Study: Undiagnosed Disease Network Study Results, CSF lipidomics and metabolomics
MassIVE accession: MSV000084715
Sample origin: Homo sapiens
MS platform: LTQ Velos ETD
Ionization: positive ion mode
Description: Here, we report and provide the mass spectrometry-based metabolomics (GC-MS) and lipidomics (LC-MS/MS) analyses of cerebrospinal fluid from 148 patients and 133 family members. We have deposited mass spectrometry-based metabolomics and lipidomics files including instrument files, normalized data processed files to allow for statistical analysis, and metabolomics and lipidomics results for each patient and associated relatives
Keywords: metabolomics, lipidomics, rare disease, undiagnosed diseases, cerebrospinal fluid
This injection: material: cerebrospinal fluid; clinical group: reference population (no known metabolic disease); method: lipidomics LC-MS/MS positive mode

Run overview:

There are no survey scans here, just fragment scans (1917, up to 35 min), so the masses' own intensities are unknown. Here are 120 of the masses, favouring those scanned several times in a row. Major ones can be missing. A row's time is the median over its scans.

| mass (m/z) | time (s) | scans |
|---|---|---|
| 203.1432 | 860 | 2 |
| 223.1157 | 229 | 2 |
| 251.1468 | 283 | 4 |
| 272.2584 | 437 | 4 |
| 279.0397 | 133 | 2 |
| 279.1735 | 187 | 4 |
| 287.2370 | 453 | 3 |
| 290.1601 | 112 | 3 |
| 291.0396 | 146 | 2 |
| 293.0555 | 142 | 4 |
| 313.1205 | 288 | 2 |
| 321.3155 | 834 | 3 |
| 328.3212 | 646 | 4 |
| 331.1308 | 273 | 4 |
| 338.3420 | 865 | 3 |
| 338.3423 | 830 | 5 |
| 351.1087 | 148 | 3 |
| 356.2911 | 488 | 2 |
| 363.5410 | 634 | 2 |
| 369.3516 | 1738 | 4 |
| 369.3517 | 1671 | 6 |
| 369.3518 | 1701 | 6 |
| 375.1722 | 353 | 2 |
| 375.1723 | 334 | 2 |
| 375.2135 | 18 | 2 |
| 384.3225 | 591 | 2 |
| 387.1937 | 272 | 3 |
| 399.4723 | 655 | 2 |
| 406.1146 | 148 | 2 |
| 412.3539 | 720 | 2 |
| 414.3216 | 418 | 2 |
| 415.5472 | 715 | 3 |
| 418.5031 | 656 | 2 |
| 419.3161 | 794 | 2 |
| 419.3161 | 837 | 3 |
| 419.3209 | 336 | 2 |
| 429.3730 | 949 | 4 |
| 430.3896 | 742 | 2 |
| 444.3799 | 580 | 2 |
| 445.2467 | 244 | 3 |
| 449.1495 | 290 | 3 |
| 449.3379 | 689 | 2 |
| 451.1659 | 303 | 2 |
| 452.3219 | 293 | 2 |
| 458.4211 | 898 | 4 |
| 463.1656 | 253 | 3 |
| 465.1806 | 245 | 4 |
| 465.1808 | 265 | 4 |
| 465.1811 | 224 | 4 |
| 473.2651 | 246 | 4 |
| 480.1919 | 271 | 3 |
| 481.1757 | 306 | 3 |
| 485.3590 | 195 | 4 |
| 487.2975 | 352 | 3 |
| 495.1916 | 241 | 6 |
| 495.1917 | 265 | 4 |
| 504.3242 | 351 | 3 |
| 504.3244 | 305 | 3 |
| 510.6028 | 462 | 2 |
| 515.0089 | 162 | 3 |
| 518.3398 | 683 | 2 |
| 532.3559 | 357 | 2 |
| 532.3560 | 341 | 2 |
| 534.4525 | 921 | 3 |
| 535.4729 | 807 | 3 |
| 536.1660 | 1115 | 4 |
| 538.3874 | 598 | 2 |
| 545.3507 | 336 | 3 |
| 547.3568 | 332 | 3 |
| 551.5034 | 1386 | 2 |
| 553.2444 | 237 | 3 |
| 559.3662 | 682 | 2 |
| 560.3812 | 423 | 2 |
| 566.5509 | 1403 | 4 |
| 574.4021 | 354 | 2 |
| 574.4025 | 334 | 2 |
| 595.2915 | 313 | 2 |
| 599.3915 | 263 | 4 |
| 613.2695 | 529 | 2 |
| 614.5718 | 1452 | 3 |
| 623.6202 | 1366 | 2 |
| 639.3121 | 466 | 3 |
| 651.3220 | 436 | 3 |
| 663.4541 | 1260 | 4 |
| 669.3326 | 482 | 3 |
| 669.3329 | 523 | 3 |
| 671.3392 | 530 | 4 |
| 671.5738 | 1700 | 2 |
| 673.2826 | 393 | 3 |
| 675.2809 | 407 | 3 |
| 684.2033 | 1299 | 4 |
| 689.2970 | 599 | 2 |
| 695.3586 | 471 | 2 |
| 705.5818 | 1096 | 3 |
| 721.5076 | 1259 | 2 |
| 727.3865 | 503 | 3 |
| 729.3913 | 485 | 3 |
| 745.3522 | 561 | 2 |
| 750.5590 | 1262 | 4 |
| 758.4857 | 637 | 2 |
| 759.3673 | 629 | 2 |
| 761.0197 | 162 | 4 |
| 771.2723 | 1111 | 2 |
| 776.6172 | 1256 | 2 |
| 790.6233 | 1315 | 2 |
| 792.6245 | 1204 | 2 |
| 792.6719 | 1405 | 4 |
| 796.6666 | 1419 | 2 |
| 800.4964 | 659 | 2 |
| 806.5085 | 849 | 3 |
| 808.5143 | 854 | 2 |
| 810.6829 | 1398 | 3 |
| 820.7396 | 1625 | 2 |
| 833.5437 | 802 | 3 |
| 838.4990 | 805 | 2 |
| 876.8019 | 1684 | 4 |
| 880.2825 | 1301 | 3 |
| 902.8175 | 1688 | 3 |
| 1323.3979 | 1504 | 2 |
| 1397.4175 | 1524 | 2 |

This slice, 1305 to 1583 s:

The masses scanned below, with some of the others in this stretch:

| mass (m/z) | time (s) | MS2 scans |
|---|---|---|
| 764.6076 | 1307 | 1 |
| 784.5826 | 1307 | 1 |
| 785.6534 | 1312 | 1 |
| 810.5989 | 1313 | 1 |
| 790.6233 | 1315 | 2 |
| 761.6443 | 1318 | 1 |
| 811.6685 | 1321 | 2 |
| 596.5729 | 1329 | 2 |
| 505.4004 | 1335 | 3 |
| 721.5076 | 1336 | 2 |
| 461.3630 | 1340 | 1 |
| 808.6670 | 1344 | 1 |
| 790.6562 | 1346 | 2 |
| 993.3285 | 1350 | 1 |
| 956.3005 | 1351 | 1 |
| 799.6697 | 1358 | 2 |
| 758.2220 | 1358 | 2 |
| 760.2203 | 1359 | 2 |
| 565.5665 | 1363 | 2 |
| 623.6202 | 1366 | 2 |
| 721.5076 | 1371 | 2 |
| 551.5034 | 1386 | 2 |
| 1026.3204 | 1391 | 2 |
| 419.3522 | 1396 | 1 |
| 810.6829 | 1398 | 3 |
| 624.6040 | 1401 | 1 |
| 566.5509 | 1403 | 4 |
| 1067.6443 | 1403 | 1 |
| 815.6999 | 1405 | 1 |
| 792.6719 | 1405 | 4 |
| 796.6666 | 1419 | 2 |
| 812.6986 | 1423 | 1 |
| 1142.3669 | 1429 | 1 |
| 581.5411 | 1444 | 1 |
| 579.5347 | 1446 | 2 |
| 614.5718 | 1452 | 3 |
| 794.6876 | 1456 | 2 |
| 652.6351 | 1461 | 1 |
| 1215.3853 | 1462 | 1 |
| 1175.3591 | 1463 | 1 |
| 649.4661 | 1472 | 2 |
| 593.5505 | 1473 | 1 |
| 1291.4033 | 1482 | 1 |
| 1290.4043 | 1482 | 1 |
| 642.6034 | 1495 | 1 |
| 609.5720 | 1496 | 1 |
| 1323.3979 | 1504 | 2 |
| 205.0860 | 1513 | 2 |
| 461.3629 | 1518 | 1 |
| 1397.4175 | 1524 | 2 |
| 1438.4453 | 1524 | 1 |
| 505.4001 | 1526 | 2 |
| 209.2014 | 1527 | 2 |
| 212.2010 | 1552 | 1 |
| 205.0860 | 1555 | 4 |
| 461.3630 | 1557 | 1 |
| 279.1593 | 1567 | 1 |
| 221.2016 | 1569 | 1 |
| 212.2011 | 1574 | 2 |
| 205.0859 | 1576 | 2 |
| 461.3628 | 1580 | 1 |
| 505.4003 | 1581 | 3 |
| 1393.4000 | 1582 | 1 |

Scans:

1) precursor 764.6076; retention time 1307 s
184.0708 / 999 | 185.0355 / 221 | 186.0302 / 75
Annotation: Ion formula probably C42H85NO8P+. The selected precursor is its M+2 isotope peak.

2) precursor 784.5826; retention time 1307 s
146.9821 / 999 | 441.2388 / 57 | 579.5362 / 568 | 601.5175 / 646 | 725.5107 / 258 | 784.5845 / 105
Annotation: Ion formula probably C42H84NNaO8P+. (p = 0.63). Class: Glycerophospholipids.
Peak assignments: 146.9821 C2H5NaO4P+; 441.2388 C21H39NaO6P+; 579.5362 C37H71O4+; 725.5107 C39H75NaO8P+ (loss of C3H9N); 784.5845 C42H84NNaO8P+ precursor

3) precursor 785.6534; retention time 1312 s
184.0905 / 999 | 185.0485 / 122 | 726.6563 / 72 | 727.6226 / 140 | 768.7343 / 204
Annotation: Ion formula probably C45H90N2O6P+. Some main peaks are unassigned, so the spectrum may be mixed.

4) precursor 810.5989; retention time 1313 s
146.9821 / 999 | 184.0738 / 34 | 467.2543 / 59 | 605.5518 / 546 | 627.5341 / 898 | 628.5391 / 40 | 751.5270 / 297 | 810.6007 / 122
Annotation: Composition C44H86NNaO8P+; not identified further. This scan alone may not settle the call. (p = 0.92).
Peak assignments: 146.9821 C2H5NaO4P+; 467.2543 C23H41NaO6P+; 605.5518 C39H73O4+; 751.5270 C41H77NaO8P+ (loss of C3H9N); 810.6007 C44H86NNaO8P+ precursor

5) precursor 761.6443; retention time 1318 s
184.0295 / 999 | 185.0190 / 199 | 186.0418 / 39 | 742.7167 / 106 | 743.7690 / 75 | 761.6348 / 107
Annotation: Ion formula probably C43H88N2O6P+. The selected precursor is its M+2 isotope peak. (p = 0.64)

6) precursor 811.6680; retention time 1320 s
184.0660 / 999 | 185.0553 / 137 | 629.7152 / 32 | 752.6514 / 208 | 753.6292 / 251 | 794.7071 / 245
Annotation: Likely the lipid SM 42:3;O2 (C47H91N2O6P, [M+H]+). This scan alone may not settle the call. (p = 0.74).
Peak assignments: 753.6292 C44H86N2O5P+ (loss of C3H6O)

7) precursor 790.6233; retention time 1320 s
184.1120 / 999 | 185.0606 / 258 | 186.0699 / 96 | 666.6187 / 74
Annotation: A weak lead: PC 36:1, C44H86NO8P, [M+H]+. The selected precursor is its M+2 isotope peak. (p = 0.53)

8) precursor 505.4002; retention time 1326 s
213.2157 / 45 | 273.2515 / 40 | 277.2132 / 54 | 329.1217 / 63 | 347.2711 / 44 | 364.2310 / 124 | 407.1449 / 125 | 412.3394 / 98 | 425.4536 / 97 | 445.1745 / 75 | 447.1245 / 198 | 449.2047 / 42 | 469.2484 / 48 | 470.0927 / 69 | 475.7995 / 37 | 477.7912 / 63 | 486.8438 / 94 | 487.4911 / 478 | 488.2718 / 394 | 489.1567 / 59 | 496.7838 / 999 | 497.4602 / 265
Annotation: Ion formula probably C30H53N2O4+. This scan alone may not settle the call. Some main peaks are unassigned, so the spectrum may be mixed.

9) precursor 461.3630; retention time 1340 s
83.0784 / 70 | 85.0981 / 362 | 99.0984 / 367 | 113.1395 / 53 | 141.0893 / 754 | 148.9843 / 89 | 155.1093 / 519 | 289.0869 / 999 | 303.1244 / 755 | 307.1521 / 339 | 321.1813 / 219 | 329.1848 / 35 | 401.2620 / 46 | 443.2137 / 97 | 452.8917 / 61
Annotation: Ion formula probably C29H49O4+. This scan alone may not settle the call. Some main peaks are unassigned, so the spectrum may be mixed.

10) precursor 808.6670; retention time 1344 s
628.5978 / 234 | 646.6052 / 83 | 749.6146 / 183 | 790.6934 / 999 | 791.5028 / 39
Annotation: Ion formula probably C48H90NO8+. Some main peaks are unassigned, so the spectrum may be mixed.

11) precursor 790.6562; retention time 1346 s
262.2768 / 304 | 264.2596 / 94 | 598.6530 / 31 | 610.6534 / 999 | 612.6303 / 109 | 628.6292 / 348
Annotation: Composition C48H88NO7+; not identified further. This scan alone may not settle the call.

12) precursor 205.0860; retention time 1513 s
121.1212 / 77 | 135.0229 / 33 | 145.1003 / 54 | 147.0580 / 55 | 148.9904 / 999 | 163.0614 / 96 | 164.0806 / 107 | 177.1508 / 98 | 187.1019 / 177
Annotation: Ion formula probably C12H13O3+. This scan alone may not settle the call. Some main peaks are unassigned, so the spectrum may be mixed.

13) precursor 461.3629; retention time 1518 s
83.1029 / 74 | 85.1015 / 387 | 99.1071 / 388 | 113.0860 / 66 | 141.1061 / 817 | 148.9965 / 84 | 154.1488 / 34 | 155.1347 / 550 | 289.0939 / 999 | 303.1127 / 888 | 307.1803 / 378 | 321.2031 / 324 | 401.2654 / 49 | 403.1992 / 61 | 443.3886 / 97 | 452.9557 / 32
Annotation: Composition C29H49O4+; not identified further. This scan alone may not settle the call. Some main peaks are unassigned, so the spectrum may be mixed.

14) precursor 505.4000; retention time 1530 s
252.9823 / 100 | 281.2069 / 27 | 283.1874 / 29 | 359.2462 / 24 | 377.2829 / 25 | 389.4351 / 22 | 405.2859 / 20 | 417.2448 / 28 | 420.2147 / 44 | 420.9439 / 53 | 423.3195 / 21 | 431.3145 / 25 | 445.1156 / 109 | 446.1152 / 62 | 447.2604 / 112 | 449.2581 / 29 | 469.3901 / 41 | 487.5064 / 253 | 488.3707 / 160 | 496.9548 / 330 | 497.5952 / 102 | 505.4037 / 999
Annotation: Ion formula probably C30H53N2O4+. This scan alone may not settle the call.

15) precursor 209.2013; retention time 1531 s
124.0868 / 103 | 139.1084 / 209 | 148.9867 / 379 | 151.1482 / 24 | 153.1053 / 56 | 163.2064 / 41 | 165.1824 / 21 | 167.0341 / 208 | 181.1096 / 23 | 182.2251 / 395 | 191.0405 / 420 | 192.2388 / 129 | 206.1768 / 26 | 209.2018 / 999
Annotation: Composition C13H25N2+; not identified further. This scan alone may not settle the call.

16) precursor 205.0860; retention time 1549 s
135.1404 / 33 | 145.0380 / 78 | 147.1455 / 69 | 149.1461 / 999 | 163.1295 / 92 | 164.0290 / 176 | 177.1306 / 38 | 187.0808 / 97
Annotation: Ion formula probably C12H13O3+. This scan alone may not settle the call. Some main peaks are unassigned, so the spectrum may be mixed.

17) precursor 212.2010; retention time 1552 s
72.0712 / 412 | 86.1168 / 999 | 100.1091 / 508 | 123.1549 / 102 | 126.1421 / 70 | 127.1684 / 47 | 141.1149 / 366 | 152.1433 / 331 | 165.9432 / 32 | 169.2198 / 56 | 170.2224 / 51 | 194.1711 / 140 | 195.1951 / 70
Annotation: Ion formula probably C13H26NO+. This scan alone may not settle the call.

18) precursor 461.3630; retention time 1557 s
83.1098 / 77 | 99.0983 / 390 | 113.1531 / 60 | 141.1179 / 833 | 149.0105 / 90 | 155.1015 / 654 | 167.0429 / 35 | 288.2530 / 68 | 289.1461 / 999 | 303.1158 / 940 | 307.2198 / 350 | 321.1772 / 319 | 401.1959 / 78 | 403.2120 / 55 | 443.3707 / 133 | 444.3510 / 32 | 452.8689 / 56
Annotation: Ion formula probably C29H49O4+. This scan alone may not settle the call. Some main peaks are unassigned, so the spectrum may be mixed.

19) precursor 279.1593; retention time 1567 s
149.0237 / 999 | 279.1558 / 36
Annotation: Ion C16H23O4+, likely [M+H]+ of C16H22O4; structure open. (p = 0.78). Class: Benzene and substituted derivatives.
Structure candidates for C16H22O4 [M+H]+, most likely first: 0.30 Dibutyl phthalate, CCCCOC(=O)c1ccccc1C(=O)OCCCC; 0.07 Diisobutyl phthalate, CC(C)COC(=O)c1ccccc1C(=O)OCC(C)C; 0.07 Octyl hydrogen phthalate, CCCCCCCCOC(=O)c1ccccc1C(=O)O; 0.56 none of these
Peak assignments: 149.0237 C8H5O3+

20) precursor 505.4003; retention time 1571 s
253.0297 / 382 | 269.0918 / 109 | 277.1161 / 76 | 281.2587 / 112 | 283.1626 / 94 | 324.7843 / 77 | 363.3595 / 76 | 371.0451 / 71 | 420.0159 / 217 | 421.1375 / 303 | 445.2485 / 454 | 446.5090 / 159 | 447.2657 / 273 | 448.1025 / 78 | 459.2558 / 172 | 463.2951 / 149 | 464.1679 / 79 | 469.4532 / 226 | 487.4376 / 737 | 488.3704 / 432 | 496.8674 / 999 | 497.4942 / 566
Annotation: Likely siloxane background ion. This scan alone may not settle the call. (p = 0.93)

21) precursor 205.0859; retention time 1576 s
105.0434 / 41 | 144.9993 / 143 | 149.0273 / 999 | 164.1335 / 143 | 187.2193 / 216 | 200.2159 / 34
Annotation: Ion formula probably C12H13O3+. Some main peaks are unassigned, so the spectrum may be mixed.

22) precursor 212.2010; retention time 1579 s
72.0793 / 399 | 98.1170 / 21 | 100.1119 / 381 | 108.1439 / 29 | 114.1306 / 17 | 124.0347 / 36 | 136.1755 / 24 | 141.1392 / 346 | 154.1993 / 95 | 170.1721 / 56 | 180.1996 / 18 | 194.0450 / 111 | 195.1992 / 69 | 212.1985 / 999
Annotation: Small ions: 141.1392 C8H17N2+, 100.1119 C6H14N+.

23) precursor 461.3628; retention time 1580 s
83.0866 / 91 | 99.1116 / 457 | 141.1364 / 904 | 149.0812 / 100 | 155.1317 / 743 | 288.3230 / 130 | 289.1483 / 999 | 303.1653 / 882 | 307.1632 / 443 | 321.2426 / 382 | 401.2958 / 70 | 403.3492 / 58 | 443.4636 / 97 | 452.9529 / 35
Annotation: Composition C29H49O4+; not identified further. This scan alone may not settle the call. Some main peaks are unassigned, so the spectrum may be mixed.

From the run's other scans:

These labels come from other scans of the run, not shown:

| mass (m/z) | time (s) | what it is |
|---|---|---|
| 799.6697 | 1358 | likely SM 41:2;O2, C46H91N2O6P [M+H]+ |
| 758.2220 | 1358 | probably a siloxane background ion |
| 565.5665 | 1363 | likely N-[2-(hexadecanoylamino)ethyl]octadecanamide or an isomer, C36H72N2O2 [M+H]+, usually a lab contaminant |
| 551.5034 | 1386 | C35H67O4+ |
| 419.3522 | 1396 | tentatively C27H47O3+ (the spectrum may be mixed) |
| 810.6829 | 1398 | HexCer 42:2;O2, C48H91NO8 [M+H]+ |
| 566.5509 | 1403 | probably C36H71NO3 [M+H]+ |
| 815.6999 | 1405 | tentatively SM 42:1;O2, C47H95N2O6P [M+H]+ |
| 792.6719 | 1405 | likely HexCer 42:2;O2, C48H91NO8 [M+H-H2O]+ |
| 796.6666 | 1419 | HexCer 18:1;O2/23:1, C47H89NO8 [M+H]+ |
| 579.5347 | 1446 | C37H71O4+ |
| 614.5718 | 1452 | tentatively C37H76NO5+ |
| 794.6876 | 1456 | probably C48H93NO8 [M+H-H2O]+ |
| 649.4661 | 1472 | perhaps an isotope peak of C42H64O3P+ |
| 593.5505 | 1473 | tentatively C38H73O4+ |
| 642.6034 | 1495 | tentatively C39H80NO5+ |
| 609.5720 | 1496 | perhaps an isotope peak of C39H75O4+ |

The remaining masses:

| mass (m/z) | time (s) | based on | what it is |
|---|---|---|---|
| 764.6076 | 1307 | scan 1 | perhaps an isotope peak of C42H85NO8P+ |
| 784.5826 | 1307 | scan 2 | tentatively C42H84NNaO8P+ |
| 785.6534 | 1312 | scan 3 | tentatively C45H90N2O6P+ (the spectrum may be mixed) |
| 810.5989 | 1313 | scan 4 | probably C44H86NNaO8P+ |
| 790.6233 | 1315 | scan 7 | perhaps an isotope peak of C44H87NO8P+ |
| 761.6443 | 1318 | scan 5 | perhaps an isotope peak of C43H88N2O6P+ |
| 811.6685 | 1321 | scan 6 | likely SM 42:3;O2, C47H91N2O6P [M+H]+ |
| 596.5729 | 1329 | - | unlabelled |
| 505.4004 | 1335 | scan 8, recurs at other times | tentatively C30H53N2O4+ (the spectrum may be mixed) (perhaps background, or a peak's tail) |
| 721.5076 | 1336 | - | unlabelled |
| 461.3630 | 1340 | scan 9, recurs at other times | tentatively C29H49O4+ (the spectrum may be mixed) (perhaps background, or a peak's tail) |
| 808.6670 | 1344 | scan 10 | tentatively C48H90NO8+ (the spectrum may be mixed) |
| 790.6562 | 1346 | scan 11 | probably C48H88NO7+ |
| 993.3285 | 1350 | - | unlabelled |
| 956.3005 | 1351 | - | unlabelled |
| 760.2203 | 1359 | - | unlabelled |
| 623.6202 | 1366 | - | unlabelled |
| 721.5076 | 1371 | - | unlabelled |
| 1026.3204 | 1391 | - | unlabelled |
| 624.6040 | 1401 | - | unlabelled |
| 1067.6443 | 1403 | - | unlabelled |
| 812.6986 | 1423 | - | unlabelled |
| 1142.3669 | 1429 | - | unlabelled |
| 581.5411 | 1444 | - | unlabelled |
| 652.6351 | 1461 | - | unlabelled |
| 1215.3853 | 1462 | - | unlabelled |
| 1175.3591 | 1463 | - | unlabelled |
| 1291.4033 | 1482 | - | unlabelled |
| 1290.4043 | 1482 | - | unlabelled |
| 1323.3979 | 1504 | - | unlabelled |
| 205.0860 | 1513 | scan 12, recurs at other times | tentatively C12H13O3+ (the spectrum may be mixed) (perhaps background, or a peak's tail) |
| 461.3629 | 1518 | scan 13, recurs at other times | probably C29H49O4+ (the spectrum may be mixed) (perhaps background, or a peak's tail) |
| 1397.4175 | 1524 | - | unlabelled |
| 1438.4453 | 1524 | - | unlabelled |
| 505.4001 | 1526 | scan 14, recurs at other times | tentatively C30H53N2O4+ (perhaps background, or a peak's tail) |
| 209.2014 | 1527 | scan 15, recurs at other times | probably C13H25N2+ (perhaps background, or a peak's tail) |
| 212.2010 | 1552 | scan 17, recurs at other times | tentatively C13H26NO+ (perhaps background, or a peak's tail) |
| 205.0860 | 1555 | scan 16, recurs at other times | tentatively C12H13O3+ (the spectrum may be mixed) (perhaps background, or a peak's tail) |
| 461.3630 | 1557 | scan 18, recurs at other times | tentatively C29H49O4+ (the spectrum may be mixed) (perhaps background, or a peak's tail) |
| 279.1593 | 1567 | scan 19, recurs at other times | probably C16H22O4 [M+H]+ (perhaps background, or a peak's tail) |
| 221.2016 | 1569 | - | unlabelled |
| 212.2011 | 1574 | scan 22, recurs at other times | unlabelled (perhaps background, or a peak's tail) |
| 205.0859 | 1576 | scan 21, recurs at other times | tentatively C12H13O3+ (the spectrum may be mixed) (perhaps background, or a peak's tail) |
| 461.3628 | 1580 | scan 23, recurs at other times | probably C29H49O4+ (the spectrum may be mixed) (perhaps background, or a peak's tail) |
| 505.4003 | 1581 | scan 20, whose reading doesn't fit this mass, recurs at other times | unlabelled (perhaps background, or a peak's tail) |
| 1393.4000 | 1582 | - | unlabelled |